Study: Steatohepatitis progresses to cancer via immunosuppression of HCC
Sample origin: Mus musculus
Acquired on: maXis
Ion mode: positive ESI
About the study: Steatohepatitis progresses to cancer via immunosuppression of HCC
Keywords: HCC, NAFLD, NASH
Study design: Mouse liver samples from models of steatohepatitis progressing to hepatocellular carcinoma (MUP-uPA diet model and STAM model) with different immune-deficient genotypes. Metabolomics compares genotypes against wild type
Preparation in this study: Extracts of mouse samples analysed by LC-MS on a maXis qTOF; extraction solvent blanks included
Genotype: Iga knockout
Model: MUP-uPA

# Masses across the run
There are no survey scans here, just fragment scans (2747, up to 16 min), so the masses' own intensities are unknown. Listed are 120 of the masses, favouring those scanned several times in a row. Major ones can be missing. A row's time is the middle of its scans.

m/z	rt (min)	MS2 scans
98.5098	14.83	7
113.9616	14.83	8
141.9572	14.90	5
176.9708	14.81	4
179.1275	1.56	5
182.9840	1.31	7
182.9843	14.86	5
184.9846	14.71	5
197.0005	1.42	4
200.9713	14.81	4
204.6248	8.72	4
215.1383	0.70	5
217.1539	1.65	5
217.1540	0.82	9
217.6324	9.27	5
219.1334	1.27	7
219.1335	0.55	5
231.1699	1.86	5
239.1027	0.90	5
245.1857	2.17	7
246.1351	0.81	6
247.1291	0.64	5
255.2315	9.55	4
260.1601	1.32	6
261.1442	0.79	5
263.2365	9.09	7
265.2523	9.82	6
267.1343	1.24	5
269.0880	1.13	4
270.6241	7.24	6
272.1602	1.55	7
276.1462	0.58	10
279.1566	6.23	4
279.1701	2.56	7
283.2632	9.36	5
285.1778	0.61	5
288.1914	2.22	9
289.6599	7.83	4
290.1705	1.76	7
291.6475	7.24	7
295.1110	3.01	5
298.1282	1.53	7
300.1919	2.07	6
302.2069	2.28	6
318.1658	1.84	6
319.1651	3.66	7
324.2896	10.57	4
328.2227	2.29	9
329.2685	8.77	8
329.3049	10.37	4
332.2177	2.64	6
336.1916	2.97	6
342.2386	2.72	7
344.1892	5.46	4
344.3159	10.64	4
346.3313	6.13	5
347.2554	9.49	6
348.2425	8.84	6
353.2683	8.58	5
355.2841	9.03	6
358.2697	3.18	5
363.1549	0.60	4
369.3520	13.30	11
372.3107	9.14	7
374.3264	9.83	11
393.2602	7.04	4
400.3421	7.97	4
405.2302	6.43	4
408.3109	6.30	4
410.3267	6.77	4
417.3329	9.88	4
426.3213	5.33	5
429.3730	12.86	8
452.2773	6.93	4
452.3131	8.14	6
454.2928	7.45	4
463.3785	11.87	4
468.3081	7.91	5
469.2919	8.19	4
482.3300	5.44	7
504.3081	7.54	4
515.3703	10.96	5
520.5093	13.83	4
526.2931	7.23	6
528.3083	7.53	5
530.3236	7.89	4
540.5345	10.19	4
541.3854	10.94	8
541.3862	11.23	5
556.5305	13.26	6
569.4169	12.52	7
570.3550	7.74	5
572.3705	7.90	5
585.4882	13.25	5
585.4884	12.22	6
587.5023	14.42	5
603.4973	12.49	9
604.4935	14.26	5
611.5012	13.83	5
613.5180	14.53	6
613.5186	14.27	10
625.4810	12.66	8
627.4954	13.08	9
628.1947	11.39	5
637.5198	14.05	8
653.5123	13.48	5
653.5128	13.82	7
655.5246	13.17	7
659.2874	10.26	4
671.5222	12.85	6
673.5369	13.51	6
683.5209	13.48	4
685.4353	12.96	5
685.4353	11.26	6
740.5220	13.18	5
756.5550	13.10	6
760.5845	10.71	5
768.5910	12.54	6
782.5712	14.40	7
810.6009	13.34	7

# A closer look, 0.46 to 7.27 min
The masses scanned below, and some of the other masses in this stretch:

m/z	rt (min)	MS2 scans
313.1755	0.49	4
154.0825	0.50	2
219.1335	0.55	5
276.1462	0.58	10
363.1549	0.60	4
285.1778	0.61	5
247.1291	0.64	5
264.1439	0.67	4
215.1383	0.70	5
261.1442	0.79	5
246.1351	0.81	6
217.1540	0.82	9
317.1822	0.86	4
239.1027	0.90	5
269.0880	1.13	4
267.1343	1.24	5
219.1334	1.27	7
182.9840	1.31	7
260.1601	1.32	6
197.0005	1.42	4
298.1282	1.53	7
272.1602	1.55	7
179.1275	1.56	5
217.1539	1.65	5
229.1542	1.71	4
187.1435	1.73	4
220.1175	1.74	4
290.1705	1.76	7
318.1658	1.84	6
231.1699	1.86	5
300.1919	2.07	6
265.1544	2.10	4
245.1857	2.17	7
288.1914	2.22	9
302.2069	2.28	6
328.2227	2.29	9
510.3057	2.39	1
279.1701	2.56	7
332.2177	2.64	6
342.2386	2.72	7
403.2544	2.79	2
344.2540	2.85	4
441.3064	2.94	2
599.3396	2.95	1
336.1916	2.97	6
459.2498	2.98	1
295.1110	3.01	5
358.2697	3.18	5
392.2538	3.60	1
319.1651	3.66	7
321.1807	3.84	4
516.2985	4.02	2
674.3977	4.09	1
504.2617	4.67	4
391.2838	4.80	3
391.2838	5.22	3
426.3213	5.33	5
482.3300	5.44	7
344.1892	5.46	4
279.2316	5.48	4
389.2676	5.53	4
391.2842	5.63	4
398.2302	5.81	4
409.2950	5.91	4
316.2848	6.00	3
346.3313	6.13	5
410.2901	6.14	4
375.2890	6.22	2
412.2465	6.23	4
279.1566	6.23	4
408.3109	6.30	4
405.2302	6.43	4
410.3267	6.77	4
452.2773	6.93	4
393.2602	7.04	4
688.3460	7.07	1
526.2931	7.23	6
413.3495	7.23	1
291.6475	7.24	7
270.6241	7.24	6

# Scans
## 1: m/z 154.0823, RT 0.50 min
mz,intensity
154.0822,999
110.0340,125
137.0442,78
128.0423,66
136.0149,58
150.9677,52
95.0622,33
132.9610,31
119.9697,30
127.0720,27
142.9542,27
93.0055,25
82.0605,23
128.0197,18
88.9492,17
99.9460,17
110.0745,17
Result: Precursor loses HCN to 127.0720. Fragments with one fitting formula: 110.0340 C4H4N3O+.

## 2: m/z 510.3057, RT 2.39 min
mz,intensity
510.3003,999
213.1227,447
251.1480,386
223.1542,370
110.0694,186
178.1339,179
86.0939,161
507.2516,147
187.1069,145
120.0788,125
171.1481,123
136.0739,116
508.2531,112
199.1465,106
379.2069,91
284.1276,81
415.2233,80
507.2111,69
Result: Best ion formula, uncertain: C23H40N7O6+. This scan alone may not settle the call. Estimated probability 0.71.

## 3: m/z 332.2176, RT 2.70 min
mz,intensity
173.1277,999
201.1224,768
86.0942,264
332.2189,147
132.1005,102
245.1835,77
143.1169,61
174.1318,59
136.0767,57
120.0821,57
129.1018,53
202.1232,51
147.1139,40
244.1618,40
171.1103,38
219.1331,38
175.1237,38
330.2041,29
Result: Assigned ions: 245.1835 C12H25N2O3+, 201.1224 C9H17N2O3+, 173.1277 C8H17N2O2+, 132.1005 C6H14NO2+. Likely formula C15H29N3O5 ([M+H]+, ion C15H30N3O5+). Estimated probability 0.98. Class: Carboxylic acids and derivatives.
Structure candidates for C15H29N3O5 [M+H]+, most likely first: Ser-Leu-Leu, CC(C)CC(NC(=O)C(CC(C)C)NC(=O)C(N)CO)C(=O)O: 0.23; Ser-Leu-Ile, CCC(C)C(NC(=O)C(CC(C)C)NC(=O)C(N)CO)C(=O)O: 0.09; Ser-Ile-Leu, CCC(C)C(NC(=O)C(N)CO)C(=O)NC(CC(C)C)C(=O)O: 0.07; Ser-Ile-Ile, CCC(C)C(NC(=O)C(NC(=O)C(N)CO)C(C)CC)C(=O)O: 0.05; none of these: 0.56

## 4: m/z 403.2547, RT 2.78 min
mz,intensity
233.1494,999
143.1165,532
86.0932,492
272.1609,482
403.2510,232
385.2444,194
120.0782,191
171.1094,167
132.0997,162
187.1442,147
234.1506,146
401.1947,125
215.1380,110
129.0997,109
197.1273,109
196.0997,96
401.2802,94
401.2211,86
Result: Assigned ions: 233.1494 C10H21N2O4+, 143.1165 C7H15N2O+. Likely formula C18H34N4O6 ([M+H]+, ion C18H35N4O6+). Estimated probability 0.97.

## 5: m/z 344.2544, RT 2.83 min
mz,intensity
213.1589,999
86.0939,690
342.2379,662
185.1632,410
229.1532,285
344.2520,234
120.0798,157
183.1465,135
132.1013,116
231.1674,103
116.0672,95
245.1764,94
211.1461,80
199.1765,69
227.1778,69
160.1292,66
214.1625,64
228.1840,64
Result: Assigned product ions: 229.1532 C11H21N2O3+, 213.1589 C11H21N2O2+, 211.1461 C16H19+, 185.1632 C10H21N2O+, 132.1013 C6H14NO2+, 120.0798 C8H10N+. Likely formula C17H33N3O4 ([M+H]+, ion C17H34N3O4+). Estimated probability 0.96.

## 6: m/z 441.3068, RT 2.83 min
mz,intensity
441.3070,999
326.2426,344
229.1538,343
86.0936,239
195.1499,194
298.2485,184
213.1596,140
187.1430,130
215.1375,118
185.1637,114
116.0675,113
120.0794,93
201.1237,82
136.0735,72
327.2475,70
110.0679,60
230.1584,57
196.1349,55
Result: Peaks explained: 326.2426 C17H32N3O3+, 229.1538 C11H21N2O3+, 213.1596 C11H21N2O2+, 187.1430 C9H19N2O2+. Likely formula C22H40N4O5 ([M+H]+, ion C22H41N4O5+). Estimated probability 0.91.

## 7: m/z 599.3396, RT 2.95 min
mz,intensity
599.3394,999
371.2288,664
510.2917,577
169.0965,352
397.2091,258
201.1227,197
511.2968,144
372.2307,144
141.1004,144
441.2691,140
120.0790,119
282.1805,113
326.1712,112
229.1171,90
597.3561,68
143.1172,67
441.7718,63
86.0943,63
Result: Fragment formulas: 510.2917 C24H40N5O7+, 441.2691 C21H37N4O6+, 201.1227 C9H17N2O3+, 169.0965 C8H13N2O2+. Likely formula C27H46N6O9 ([M+H]+, ion C27H47N6O9+). Estimated probability 0.91. Class: Polypeptides.

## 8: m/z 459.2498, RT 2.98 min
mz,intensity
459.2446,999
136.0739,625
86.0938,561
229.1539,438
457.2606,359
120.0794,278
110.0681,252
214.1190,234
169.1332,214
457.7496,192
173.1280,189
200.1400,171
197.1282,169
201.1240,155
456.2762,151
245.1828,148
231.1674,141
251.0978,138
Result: Fragments with one fitting formula: 169.1332 C9H17N2O+, 120.0794 C8H10N+.

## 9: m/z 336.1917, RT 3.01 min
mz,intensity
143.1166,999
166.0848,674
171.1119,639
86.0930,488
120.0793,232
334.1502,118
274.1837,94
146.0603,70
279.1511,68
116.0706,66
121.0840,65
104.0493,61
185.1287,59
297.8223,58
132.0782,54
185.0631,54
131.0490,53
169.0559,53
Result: Assigned product ions: 166.0848 C9H12NO2+, 143.1166 C7H15N2O+. Likely formula C17H25N3O4 ([M+H]+, ion C17H26N3O4+). Estimated probability 0.94.
Structure candidates for C17H25N3O4 [M+H]+, most likely first: Gly-Leu-Phe, CC(C)CC(NC(=O)CN)C(=O)NC(Cc1ccccc1)C(=O)O: 0.30; Gly-Ile-Phe, CCC(C)C(NC(=O)CN)C(=O)NC(Cc1ccccc1)C(=O)O: 0.07; none of these: 0.63

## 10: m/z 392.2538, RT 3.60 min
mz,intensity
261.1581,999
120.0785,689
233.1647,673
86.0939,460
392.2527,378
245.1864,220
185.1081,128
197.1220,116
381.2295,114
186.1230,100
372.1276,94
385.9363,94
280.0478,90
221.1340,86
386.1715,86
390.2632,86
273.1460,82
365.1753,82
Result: Likely formula C21H33N3O4 ([M+H]+, ion C21H34N3O4+). Estimated probability 0.90.
Structure candidates for C21H33N3O4 [M+H]+, most likely first: Phe-Ile-Leu, CCC(C)C(NC(=O)C(N)Cc1ccccc1)C(=O)NC(CC(C)C)C(=O)O: 0.20; Phe-Leu-Leu, CC(C)CC(NC(=O)C(CC(C)C)NC(=O)C(N)Cc1ccccc1)C(=O)O: 0.19; Leu-Phe-Leu, CC(C)CC(N)C(=O)NC(Cc1ccccc1)C(=O)NC(CC(C)C)C(=O)O: 0.08; Phe-Leu-Ile, CCC(C)C(NC(=O)C(CC(C)C)NC(=O)C(N)Cc1ccccc1)C(=O)O: 0.06; Phe-Ile-Ile, CCC(C)C(NC(=O)C(NC(=O)C(N)Cc1ccccc1)C(C)CC)C(=O)O: 0.04; none of these: 0.43

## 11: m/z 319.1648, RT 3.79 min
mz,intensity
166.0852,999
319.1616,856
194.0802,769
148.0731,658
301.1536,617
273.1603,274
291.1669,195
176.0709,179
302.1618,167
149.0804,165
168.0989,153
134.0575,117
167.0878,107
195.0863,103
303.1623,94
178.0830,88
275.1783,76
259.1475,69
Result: Assigned product ions: 301.1536 C17H21N2O3+, 194.0802 C10H12NO3+, 166.0852 C9H12NO2+. Likely formula C17H22N2O4 ([M+H]+, ion C17H23N2O4+). Estimated probability 0.92.

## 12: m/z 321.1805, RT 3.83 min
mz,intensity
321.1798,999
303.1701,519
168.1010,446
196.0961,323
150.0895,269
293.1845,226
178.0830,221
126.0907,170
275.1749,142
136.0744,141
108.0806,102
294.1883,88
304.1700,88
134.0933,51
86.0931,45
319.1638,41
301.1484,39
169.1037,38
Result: Peaks explained: 303.1701 C17H23N2O3+, 196.0961 C10H14NO3+, 168.1010 C9H14NO2+. Likely formula C17H24N2O4 ([M+H]+, ion C17H25N2O4+). Estimated probability 0.88.

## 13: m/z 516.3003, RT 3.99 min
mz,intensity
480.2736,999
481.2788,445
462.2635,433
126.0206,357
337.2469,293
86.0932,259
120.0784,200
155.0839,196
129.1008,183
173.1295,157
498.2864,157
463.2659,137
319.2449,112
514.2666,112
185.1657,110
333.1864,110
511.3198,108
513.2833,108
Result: Fragments: 480.2736 C26H42NO5S+, 462.2635 C26H40NO4S+, 155.0839 C12H11+, 126.0206 C2H8NO3S+. Ion formula C26H46NO7S+; adduct and structure open. Estimated probability 0.96. Class: Steroids and steroid derivatives.
Structure candidates for C26H45NO7S [M+H]+, most likely first: taurohyocholic acid, CC(CCC(=O)NCCS(=O)(=O)O)C1CCC2C3C(O)C(O)C4CC(O)CCC4(C)C3CCC12C: 0.07; CC(CCC(=O)NCCS(=O)(=O)O)C1CCC2C3(O)CCC4CC(O)CCC4(C)C3CC(O)C12C: 0.03; none of these: 0.90

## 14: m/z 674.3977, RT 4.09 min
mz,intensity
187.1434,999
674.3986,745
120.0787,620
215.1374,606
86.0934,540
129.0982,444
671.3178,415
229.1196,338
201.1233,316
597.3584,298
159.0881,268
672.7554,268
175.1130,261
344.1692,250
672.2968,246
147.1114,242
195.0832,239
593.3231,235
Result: Fragments with one fitting formula: 147.1114 C6H15N2O2+.

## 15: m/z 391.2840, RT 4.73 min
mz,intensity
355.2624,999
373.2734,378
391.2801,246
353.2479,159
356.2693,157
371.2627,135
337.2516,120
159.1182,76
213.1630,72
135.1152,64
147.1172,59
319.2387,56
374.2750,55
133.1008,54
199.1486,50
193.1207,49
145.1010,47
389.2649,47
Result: Assigned product ions: 373.2734 C24H37O3+, 355.2624 C24H35O2+, 337.2516 C24H33O+. Ion formula C24H39O4+; adduct and structure open. Estimated probability 1.00. Class: Steroids and steroid derivatives.

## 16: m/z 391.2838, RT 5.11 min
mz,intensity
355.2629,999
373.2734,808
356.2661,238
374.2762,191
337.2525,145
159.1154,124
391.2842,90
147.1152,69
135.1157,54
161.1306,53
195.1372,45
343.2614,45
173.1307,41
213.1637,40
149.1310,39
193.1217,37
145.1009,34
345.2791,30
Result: Ion formula C24H39O4+; adduct and structure open. Estimated probability 1.00. Class: Steroids and steroid derivatives.

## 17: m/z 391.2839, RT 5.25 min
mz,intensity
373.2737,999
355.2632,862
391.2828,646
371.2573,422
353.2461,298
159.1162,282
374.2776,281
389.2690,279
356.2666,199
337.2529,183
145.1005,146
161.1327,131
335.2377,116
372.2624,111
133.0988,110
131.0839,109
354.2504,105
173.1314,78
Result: Assigned ions: 373.2737 C24H37O3+, 355.2632 C24H35O2+. Ion formula C24H39O4+; adduct and structure open. Estimated probability 1.00. Class: Steroids and steroid derivatives.

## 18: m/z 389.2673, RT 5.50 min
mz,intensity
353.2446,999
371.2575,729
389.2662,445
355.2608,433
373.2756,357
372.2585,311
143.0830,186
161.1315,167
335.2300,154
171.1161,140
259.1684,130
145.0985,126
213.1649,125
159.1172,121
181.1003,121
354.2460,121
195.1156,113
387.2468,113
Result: Fragments: 371.2575 C24H35O3+, 353.2446 C24H33O2+, 171.1161 C13H15+, 161.1315 C12H17+. Ion formula C24H37O4+; adduct and structure open. Estimated probability 1.00.
Structure candidates, most likely first: 3,12-Diketocholanic acid, CC(CCC(=O)O)C1CCC2C3CCC4CC(=O)CCC4(C)C3CC(=O)C12C as [M+H]+: 0.08; 7-Ketodeoxycholic acid, CC(CCC(=O)O)C1CCC2C3C(=O)CC4CC(O)CCC4(C)C3CC(O)C12C as [M+H-H2O]+: 0.04; 7alpha-hydroxy-3-oxochol-4-en-24-oate, CC(CCC(=O)O)C1CCC2C3C(O)CC4=CC(=O)CCC4(C)C3CCC12C as [M+H]+: 0.04; none of these: 0.84

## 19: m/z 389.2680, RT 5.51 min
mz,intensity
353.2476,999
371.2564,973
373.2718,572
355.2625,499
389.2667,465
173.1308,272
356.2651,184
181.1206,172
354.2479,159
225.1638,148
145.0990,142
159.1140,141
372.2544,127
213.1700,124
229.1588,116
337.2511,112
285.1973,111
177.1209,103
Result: Peaks explained: 371.2564 C24H35O3+, 353.2476 C24H33O2+, 173.1308 C13H17+. Ion formula C24H37O4+; adduct and structure open. Estimated probability 0.98. Class: Steroids and steroid derivatives.
Structure candidates, most likely first: 3,12-Diketocholanic acid, CC(CCC(=O)O)C1CCC2C3CCC4CC(=O)CCC4(C)C3CC(=O)C12C as [M+H]+: 0.13; 3,11-Dioxo-5beta-cholan-24-oic Acid, CC(CCC(=O)O)C1CCC2C3CCC4CC(=O)CCC4(C)C3C(=O)CC12C as [M+H]+: 0.09; 3beta,7alpha,12alpha-Trihydroxychol-5-en-24-oic Acid, CC(CCC(=O)O)C1CCC2C3C(O)C=C4CC(O)CCC4(C)C3CC(O)C12C as [M+H-H2O]+: 0.04; none of these: 0.74

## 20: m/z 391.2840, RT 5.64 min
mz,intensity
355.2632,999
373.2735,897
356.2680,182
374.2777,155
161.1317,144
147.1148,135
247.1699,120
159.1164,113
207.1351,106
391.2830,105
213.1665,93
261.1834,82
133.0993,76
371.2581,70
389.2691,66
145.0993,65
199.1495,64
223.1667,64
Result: Fragments: 373.2735 C24H37O3+, 355.2632 C24H35O2+. Ion formula C24H39O4+; adduct and structure open. Estimated probability 1.00. Class: Steroids and steroid derivatives.

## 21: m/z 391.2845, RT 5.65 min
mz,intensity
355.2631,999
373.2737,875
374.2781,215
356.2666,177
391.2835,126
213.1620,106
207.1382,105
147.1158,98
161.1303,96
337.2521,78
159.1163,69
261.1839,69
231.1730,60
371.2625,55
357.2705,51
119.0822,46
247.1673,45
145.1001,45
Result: Assigned product ions: 373.2737 C24H37O3+, 355.2631 C24H35O2+. Ion formula C24H39O4+; adduct and structure open. Estimated probability 1.00. Class: Steroids and steroid derivatives.

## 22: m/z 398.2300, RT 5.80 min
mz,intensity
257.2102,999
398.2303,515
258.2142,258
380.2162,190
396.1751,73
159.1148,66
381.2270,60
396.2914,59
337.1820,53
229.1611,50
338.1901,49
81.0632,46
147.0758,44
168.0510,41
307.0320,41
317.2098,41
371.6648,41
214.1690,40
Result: Peaks explained: 380.2162 C17H35NO6P+, 257.2102 C15H29O3+. [M+H]+ of LPE 12:0, C17H36NO7P (rule-based lipid annotation). Branching and the place of the chain on the backbone are not determined.

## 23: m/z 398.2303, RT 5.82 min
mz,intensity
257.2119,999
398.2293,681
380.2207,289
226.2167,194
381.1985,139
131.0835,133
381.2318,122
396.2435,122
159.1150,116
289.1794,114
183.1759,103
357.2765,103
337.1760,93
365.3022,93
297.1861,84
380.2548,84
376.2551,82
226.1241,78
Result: Fragments: 337.1760 C15H30O6P+, 226.2167 C14H28NO+. Fragments are those of a lysophosphatidylethanolamine. Mass fits LPE 12:0, C17H36NO7P, as [M+H]+. Branching and the place of the chain on the backbone are not determined.

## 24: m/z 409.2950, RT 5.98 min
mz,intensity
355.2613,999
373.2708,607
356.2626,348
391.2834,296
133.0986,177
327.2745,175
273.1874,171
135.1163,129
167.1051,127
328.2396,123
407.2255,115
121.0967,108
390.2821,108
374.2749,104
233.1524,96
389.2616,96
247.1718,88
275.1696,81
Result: Assigned ions: 373.2708 C24H37O3+, 355.2613 C24H35O2+. Ion formula C24H41O5+; adduct and structure open. Estimated probability 1.00.

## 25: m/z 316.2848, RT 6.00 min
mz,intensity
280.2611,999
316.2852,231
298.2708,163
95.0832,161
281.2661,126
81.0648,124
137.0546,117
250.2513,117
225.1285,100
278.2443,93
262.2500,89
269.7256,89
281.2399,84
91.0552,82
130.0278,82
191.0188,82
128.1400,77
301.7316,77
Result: Peaks explained: 280.2611 C18H34NO+, 250.2513 C17H32N+. Ion formula C18H38NO3+; adduct and structure open. Estimated probability 0.95.

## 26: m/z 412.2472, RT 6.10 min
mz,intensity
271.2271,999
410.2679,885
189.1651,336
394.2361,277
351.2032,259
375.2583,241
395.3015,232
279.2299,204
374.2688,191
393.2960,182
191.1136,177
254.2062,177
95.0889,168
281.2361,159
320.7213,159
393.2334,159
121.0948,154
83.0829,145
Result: Level 3: LPE 13:0 | C18H38NO7P | [M+H]+.

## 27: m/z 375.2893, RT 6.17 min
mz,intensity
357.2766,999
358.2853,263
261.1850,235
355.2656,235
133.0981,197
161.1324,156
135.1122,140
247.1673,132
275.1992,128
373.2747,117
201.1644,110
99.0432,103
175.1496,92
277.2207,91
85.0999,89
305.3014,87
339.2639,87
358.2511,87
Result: Fragments: 357.2766 C24H37O2+, 261.1850 C17H25O2+, 161.1324 C12H17+. Ion formula C24H39O3+; adduct and structure open. Estimated probability 1.00. Class: Steroids and steroid derivatives.

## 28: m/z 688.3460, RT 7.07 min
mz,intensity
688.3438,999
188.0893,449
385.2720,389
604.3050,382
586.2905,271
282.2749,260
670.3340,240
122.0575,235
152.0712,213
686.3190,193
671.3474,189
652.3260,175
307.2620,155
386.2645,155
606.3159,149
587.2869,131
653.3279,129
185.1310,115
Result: Peaks explained: 670.3340 C38H45FN5O5+, 653.3279 C38H45N4O6+, 652.3260 C38H43FN5O4+, 587.2869 C35H40FN2O5+, 185.1310 C14H17+, 152.0712 C5H11FNO3+. Best formula C38H46FN5O6 as [M+H]+; not identified further.

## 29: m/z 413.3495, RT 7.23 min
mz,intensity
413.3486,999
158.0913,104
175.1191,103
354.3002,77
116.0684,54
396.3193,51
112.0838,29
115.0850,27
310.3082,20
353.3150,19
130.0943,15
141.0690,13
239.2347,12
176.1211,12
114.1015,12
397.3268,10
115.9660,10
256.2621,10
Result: Assigned ions: 396.3193 C22H42N3O3+, 354.3002 C21H40NO3+, 353.3150 C21H41N2O2+, 310.3082 C20H40NO+, 158.0913 C6H12N3O2+, 141.0690 C11H9+. Formula C22H44N4O3, ion [M+H]+. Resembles C16:0 N-Acyl Arginine (CCCCCCCCCCCCCCCC(=O)NC(CCCN=C(N)N)C(=O)O) but not peak for peak; possibly an isomer. Chain isomers are possible.

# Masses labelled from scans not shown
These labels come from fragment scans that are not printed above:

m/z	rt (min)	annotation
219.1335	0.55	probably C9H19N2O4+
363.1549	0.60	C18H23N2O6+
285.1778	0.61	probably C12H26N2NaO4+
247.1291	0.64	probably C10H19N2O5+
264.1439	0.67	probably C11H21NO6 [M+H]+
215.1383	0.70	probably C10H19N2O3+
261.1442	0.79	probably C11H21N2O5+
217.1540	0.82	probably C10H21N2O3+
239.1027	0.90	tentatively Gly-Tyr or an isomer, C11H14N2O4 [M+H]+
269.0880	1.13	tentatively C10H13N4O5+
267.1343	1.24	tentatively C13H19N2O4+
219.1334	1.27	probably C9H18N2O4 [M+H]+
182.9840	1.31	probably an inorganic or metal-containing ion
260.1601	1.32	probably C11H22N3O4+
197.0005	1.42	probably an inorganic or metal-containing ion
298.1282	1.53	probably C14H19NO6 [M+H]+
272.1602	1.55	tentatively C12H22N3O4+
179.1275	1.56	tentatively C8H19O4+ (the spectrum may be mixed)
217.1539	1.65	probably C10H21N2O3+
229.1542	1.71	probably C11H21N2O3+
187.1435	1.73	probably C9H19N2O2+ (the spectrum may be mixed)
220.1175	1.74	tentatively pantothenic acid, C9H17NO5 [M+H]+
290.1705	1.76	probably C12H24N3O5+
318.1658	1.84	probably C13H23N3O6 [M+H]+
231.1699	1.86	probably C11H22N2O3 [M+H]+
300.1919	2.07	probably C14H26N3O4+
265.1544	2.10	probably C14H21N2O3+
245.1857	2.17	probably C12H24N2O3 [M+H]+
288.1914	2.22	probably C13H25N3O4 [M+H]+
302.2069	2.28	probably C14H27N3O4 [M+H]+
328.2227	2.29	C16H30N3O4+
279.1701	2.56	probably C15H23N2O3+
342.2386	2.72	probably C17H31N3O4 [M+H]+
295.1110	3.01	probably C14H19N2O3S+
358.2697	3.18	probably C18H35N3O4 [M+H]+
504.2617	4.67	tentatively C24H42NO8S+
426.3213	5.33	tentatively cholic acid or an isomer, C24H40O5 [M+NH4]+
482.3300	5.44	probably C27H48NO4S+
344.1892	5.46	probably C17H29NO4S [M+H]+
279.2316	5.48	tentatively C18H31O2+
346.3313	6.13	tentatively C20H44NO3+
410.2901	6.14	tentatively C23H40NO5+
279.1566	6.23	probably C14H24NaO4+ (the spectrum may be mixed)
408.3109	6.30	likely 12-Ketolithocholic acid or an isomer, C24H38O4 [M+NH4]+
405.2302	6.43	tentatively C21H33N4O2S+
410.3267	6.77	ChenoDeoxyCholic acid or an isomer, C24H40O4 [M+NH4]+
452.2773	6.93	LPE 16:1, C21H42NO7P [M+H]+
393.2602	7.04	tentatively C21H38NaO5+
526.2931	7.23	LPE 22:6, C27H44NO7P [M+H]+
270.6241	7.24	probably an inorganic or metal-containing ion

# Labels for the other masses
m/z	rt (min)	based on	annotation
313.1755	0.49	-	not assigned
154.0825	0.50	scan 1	not assigned
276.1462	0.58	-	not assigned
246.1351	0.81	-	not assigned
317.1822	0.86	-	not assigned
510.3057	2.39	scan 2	tentatively C23H40N7O6+
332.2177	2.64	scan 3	probably C15H29N3O5 [M+H]+
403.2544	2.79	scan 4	probably C18H34N4O6 [M+H]+
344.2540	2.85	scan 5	probably C17H33N3O4 [M+H]+
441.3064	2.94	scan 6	probably C22H40N4O5 [M+H]+
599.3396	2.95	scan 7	probably C27H46N6O9 [M+H]+
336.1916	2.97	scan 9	probably C17H25N3O4 [M+H]+
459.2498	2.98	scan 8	not assigned
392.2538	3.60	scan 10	probably C21H33N3O4 [M+H]+
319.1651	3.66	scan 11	probably C17H22N2O4 [M+H]+
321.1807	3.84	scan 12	probably C17H24N2O4 [M+H]+
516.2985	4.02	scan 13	C26H46NO7S+
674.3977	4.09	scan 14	not assigned
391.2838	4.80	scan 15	C24H39O4+
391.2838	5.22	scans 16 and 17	C24H39O4+
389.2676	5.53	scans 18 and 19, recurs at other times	C24H37O4+ (perhaps background, or a peak's tail)
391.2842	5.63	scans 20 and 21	C24H39O4+
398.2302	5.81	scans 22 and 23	LPE 12:0, C17H36NO7P [M+H]+
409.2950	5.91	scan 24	C24H41O5+
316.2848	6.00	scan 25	C18H38NO3+
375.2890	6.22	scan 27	C24H39O3+
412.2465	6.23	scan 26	LPE 13:0, C18H38NO7P [M+H]+
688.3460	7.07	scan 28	probably C38H46FN5O6 [M+H]+
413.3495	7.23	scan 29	tentatively C16:0 N-Acyl Arginine or an isomer, C22H44N4O3 [M+H]+
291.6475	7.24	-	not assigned